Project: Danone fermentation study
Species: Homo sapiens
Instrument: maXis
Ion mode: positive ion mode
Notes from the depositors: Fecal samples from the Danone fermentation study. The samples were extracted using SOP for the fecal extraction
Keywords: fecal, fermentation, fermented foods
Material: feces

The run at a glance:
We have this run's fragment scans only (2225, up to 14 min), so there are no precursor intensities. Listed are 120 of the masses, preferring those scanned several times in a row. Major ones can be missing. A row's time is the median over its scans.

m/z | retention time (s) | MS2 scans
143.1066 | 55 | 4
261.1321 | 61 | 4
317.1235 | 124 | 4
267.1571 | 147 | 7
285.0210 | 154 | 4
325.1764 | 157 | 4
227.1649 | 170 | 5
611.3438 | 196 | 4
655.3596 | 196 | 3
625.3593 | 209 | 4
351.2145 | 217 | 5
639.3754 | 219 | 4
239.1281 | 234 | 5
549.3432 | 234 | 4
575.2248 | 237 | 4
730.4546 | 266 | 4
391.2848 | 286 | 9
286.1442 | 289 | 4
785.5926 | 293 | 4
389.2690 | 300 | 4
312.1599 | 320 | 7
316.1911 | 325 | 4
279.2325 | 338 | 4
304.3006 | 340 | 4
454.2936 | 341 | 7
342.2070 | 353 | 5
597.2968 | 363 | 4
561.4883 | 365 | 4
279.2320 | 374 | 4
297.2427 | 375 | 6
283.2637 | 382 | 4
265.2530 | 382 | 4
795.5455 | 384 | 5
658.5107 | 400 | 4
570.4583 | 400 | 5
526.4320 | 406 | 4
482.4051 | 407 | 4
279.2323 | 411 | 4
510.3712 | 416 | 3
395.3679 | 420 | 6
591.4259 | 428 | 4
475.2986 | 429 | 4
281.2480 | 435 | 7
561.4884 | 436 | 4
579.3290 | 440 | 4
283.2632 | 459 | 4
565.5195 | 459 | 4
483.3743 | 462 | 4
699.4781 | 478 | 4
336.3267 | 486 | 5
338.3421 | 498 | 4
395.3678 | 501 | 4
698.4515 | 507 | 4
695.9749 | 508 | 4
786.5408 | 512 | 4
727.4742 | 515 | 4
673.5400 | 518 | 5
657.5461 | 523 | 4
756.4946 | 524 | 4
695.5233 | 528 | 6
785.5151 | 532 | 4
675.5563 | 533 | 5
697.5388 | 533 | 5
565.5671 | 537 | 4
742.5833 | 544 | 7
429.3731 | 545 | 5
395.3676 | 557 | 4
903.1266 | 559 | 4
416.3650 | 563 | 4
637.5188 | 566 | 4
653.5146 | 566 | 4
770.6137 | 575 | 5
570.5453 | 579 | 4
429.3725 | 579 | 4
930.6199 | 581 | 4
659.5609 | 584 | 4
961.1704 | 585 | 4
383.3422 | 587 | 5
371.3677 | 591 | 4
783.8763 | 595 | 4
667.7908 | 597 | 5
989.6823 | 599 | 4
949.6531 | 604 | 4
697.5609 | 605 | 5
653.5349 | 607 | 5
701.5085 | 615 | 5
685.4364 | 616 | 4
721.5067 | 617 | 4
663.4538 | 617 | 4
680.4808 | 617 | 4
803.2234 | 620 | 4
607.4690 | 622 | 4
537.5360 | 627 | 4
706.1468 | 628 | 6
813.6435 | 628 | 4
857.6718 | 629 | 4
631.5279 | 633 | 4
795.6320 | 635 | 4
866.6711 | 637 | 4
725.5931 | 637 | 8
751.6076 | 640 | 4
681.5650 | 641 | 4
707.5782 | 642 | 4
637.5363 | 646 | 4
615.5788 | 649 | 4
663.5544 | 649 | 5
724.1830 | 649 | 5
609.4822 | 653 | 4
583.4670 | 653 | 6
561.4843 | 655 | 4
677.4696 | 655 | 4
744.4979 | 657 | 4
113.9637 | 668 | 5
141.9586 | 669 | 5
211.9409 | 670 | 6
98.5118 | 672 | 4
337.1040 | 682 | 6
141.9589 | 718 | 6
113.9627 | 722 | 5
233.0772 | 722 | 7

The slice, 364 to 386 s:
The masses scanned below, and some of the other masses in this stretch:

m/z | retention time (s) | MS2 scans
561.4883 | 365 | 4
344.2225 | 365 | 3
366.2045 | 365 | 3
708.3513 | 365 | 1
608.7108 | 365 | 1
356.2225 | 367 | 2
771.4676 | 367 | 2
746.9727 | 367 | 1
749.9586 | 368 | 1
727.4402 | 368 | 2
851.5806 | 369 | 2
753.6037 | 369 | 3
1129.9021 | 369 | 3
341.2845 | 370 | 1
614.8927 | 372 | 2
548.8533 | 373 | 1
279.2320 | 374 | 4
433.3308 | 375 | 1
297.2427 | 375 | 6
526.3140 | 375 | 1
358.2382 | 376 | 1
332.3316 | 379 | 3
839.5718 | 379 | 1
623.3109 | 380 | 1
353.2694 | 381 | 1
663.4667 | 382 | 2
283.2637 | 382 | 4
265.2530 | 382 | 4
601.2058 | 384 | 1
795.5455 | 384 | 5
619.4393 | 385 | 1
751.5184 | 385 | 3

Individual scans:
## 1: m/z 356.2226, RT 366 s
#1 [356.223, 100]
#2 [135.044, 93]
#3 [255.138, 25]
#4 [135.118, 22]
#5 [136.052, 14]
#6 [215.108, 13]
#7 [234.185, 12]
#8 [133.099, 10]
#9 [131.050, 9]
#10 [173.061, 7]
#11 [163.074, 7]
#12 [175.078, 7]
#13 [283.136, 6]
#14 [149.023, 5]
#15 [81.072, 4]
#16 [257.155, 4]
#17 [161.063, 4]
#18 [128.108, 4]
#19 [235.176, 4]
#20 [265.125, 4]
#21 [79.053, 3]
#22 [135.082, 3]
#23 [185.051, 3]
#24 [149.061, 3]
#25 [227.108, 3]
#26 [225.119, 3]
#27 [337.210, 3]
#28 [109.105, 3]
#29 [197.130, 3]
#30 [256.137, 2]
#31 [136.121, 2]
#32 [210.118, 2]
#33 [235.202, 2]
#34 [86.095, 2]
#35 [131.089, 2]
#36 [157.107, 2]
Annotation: Ranked ion formulas (unconfirmed): C22H30NO3+ 0.66. Top candidate: [M+H]+ of C22H29NO3. Assuming C22H30NO3+: assigned product ions: 255.138 C17H19O2+, 234.185 C15H24NO+, 149.023 C8H5O3+, 135.118 C10H15+, 135.044 C8H7O2+. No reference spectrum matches.

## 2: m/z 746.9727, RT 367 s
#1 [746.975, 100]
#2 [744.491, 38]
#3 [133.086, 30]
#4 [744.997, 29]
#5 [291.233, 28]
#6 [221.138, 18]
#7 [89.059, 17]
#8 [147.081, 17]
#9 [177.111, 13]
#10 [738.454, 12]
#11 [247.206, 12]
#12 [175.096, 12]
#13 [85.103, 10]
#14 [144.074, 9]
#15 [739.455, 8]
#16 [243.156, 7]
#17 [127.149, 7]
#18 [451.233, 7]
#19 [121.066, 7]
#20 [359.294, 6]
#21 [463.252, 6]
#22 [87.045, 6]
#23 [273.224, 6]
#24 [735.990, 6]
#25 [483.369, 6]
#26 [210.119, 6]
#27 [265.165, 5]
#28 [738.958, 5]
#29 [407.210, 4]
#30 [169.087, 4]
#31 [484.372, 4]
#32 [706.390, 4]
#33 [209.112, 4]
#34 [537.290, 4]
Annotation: Small ions: 169.087 C9H13O3+, 133.086 C6H13O3+, 127.149 C9H19+. No confident formula. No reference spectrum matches.

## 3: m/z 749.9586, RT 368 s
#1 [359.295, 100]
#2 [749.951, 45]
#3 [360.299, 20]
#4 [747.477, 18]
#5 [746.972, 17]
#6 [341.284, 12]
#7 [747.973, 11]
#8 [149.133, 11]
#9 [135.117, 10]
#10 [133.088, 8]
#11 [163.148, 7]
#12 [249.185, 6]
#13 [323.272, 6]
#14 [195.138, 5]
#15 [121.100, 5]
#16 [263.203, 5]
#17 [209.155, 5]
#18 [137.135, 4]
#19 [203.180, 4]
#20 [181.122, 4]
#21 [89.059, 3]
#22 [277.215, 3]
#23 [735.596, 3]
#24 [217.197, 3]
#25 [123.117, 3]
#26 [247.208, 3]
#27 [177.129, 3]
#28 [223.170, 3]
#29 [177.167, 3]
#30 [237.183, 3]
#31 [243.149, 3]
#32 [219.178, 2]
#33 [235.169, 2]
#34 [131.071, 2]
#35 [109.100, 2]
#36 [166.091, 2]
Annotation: Small ions: 163.148 C12H19+, 149.133 C11H17+, 135.117 C10H15+. No confident formula. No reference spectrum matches.

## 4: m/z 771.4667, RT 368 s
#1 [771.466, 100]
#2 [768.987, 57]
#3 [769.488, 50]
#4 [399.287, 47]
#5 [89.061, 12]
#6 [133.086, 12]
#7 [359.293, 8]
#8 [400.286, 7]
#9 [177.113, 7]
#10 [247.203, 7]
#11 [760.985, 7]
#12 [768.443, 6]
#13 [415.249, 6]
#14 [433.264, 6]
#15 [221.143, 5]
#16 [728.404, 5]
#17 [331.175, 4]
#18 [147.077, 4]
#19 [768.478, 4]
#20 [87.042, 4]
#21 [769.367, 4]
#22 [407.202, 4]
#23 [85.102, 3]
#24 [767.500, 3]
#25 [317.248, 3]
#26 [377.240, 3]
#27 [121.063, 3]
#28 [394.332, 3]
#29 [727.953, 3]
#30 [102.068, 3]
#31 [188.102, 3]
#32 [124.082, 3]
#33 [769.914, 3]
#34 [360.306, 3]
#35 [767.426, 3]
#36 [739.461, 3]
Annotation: Small ions: 147.077 C5H11N2O3+, 133.086 C6H13O3+, 85.102 C6H13+. No confident formula. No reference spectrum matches.

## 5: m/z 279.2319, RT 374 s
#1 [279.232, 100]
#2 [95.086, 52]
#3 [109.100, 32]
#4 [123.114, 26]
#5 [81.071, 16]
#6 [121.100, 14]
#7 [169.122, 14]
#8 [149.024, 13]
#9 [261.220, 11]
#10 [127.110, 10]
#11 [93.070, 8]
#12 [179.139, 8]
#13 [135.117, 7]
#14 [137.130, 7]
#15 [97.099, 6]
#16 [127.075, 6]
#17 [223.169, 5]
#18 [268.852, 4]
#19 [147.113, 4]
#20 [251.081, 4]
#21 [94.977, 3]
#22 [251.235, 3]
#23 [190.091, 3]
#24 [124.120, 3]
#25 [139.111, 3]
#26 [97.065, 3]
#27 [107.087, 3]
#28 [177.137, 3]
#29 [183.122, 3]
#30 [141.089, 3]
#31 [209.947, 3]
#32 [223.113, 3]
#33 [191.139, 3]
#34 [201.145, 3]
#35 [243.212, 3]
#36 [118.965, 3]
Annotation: Ion formula C18H31O2+; adduct and structure open.

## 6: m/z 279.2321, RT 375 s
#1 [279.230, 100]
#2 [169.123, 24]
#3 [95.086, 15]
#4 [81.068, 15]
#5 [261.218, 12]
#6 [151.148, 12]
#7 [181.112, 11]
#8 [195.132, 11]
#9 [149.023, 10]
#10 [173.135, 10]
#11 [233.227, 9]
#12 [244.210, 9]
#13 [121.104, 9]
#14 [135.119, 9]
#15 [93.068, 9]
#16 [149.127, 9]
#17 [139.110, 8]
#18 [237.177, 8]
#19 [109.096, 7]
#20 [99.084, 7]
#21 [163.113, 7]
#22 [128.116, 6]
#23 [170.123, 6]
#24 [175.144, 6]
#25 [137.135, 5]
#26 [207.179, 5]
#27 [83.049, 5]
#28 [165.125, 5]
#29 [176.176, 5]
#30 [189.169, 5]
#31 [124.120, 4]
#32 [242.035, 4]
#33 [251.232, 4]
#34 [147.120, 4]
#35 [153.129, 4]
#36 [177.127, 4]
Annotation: Ion formula C18H31O2+; adduct and structure open.

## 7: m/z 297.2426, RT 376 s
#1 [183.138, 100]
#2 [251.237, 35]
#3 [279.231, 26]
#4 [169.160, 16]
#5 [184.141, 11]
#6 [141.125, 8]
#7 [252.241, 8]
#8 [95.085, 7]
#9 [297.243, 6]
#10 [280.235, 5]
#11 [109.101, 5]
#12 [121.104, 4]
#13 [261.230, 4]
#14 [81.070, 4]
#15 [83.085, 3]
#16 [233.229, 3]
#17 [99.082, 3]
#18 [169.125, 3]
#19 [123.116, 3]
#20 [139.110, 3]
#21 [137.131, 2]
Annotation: C18H33O3+; most likely C18H32O3 as [M+H]+. No structure assigned. Confidence 0.90.
Fragment ions:
  297.243: precursor
  279.231: C18H31O2+
  251.237: C17H31O+
  183.138: C11H19O2+
  169.160: C11H21O+
  109.101: C8H13+
  95.085: C7H11+

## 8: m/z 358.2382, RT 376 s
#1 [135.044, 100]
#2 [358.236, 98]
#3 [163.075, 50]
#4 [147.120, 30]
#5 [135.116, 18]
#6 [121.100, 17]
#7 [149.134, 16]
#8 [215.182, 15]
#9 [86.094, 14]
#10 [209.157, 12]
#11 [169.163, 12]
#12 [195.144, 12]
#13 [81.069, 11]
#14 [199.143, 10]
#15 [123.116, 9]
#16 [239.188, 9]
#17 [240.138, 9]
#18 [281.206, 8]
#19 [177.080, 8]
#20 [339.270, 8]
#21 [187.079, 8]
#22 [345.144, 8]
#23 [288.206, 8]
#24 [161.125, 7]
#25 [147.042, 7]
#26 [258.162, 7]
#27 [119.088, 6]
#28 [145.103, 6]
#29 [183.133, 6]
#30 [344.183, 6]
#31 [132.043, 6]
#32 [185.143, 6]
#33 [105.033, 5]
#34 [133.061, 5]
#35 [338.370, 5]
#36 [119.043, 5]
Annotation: Ion formula probably C22H32NO3+. Confidence 0.89.
Fragment ions:
  358.236: precursor
  240.138: C16H18NO+
  163.075: C10H11O2+
  135.116: C10H15+
  135.044: C8H7O2+
  123.116: C9H15+
  105.033: C7H5O+

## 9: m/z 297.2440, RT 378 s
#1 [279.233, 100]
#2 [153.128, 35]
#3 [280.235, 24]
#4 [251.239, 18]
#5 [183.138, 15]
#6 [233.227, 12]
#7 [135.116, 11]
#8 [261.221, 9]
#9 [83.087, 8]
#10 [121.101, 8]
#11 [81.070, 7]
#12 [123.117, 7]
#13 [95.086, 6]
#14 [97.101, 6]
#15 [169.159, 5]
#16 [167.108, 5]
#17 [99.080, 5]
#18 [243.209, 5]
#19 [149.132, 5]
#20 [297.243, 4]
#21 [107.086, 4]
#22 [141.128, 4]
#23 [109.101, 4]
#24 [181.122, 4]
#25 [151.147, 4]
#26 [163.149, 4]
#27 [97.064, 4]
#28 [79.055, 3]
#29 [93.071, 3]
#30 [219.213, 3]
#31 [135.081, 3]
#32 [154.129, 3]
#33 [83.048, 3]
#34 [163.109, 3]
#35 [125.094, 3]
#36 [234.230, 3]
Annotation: C18H33O3+; most likely C18H32O3 as [M+H]+. No structure assigned. Confidence 0.84.
Fragment ions:
  297.243: precursor
  279.233: C18H31O2+
  261.221: C18H29O+
  233.227: C17H29+
  183.138: C11H19O2+
  169.159: C11H21O+
  153.128: C10H17O+
  135.116: C10H15+
  123.117: C9H15+
  121.101: C9H13+
  99.080: C6H11O+
  97.101: C7H13+
  95.086: C7H11+
  81.070: C6H9+

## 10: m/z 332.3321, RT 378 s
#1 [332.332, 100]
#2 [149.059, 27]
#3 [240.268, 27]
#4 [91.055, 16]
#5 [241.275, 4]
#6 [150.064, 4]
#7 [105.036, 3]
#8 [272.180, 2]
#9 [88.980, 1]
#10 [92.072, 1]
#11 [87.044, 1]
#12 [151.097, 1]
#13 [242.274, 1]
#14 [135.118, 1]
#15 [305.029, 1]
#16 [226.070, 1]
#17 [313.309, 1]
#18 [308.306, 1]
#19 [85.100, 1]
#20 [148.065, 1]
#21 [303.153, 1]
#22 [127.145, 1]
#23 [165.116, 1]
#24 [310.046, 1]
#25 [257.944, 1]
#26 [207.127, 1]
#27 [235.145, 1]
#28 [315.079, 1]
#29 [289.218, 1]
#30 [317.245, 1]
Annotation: Ion formula C23H42N+; adduct and structure open. Confidence 0.95. Likely class: Benzene and substituted derivatives. A better scan would help confirm this.
Fragment ions:
  332.332: precursor
  240.268: C16H34N+
  91.055: C7H7+

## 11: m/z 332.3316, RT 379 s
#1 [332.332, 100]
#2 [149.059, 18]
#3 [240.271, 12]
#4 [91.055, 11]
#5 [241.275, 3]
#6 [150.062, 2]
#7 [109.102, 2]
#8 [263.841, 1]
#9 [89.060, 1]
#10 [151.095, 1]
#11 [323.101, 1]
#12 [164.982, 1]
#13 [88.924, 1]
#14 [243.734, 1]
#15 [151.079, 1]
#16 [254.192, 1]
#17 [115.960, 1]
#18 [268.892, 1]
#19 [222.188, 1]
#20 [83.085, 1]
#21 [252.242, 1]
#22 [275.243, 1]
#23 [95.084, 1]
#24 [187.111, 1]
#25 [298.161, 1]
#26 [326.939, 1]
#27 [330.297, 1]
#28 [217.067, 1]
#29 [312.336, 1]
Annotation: Ion formula C23H42N+; adduct and structure open. A better scan would help confirm this.

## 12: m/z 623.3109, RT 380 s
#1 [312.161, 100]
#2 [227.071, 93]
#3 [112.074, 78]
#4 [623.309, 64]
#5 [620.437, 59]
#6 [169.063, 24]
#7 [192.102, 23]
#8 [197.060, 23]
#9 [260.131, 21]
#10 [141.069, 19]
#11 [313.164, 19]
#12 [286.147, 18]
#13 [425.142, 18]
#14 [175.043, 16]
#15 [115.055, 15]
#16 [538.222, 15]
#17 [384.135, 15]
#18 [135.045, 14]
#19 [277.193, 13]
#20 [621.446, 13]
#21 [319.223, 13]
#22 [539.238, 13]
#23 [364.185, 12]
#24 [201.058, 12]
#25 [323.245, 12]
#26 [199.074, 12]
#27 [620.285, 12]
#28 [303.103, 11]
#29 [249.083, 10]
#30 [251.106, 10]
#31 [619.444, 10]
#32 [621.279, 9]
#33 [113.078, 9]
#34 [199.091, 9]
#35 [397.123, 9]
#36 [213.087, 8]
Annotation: Ion formula probably C38H43N2O6+. Confidence 0.57.
Fragment ions:
  623.309: precursor
  538.222: C33H32NO6+
  384.135: C25H20O4+•
  323.245: C19H33NO3+•
  319.223: C15H31N2O5+
  312.161: C19H22NO3+
  303.103: C20H15O3+
  286.147: C20H18N2+•
  260.131: C18H16N2+•
  251.106: C17H15O2+
  227.071: C14H11O3+
  213.087: C9H13N2O4+
  197.060: C13H9O2+
  192.102: C11H14NO2+
  115.055: C9H7+

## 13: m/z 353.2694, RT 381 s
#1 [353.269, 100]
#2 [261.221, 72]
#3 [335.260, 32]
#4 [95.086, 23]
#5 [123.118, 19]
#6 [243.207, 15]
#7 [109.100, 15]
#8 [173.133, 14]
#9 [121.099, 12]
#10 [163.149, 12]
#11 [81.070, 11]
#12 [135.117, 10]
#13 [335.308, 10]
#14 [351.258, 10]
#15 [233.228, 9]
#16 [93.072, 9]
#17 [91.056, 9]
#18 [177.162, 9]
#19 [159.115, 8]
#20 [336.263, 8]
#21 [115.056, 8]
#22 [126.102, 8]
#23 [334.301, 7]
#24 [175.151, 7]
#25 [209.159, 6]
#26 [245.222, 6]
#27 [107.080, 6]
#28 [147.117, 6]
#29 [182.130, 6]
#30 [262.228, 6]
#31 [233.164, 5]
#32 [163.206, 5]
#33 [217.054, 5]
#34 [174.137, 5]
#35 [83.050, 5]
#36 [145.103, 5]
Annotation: Tentatively the lipid MG 18:3 (C21H36O4, [M+H]+).

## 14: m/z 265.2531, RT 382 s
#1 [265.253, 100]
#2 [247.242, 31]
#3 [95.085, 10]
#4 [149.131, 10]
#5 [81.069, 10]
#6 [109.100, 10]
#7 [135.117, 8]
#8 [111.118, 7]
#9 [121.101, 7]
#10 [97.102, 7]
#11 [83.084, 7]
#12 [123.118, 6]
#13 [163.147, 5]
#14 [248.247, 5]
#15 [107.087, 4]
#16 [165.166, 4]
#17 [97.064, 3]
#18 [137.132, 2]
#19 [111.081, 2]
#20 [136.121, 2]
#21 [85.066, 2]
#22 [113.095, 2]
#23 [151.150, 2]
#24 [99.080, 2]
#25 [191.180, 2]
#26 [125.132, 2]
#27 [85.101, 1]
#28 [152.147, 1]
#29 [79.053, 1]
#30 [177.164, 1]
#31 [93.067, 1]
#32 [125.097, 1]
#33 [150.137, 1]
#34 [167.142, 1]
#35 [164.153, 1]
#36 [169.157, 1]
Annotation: Ion formula C18H33O+; adduct and structure open. A better scan would help confirm this. Confidence 0.96.
Fragment ions:
  265.253: precursor
  247.242: C18H31+
  191.180: C14H23+
  137.132: C10H17+
  135.117: C10H15+
  125.132: C9H17+
  123.118: C9H15+
  121.101: C9H13+
  113.095: C7H13O+
  111.118: C8H15+
  111.081: C7H11O+
  99.080: C6H11O+
  97.102: C7H13+
  97.064: C6H9O+
  95.085: C7H11+
  85.101: C6H13+
  85.066: C5H9O+
  81.069: C6H9+

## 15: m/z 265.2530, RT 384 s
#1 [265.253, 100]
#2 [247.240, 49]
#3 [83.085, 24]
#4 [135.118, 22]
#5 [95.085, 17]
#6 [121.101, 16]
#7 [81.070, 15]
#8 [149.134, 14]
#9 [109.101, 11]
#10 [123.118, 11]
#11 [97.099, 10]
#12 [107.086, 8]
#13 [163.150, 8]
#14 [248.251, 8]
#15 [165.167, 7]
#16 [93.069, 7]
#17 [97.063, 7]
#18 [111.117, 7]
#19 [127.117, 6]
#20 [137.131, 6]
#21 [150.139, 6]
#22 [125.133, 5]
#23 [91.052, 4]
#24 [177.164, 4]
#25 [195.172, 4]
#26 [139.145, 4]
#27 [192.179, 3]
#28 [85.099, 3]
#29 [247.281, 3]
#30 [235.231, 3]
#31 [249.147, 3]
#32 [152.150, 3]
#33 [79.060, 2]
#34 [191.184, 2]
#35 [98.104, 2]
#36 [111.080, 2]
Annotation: Ion formula C18H33O+; adduct and structure open.

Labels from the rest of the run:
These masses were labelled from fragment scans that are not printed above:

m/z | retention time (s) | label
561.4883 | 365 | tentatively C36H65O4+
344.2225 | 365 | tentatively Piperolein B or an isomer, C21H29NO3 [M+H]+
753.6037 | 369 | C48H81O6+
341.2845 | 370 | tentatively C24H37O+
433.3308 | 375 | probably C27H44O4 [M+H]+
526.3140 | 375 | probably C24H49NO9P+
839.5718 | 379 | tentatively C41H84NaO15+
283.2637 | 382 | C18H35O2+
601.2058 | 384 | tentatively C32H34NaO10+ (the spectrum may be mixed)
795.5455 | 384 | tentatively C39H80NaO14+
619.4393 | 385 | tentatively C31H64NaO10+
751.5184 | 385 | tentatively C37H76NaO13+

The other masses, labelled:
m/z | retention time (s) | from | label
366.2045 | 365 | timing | probably [M+Na]+ of the molecule that gives 344.2225 (tentatively Piperolein B or an isomer)
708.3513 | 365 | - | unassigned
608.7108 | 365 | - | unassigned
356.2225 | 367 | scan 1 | unassigned
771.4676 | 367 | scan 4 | unassigned
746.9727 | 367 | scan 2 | unassigned
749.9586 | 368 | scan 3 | unassigned
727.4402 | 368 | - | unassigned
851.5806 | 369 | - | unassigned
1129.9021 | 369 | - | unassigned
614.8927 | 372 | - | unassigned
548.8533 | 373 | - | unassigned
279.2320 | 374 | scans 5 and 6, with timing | probably [M+H-H2O]+ of the molecule that gives 297.2427 (C18H32O3)
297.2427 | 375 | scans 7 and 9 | probably C18H32O3 [M+H]+
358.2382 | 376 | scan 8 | tentatively C22H32NO3+
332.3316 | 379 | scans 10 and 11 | probably C23H42N+
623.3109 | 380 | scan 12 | tentatively C38H43N2O6+
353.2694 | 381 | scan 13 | tentatively MG 18:3, C21H36O4 [M+H]+
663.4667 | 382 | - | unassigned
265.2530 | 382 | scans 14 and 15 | probably C18H33O+

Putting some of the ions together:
- At 365 s, 2 masses probably come from one molecule, tentatively Piperolein B or an isomer (C21H29NO3): 344.2225 [M+H]+ and 366.2045 [M+Na]+.
- At 375 s, 2 masses probably come from one molecule, C18H32O3: 297.2427 [M+H]+ and 279.2320 [M+H-H2O]+.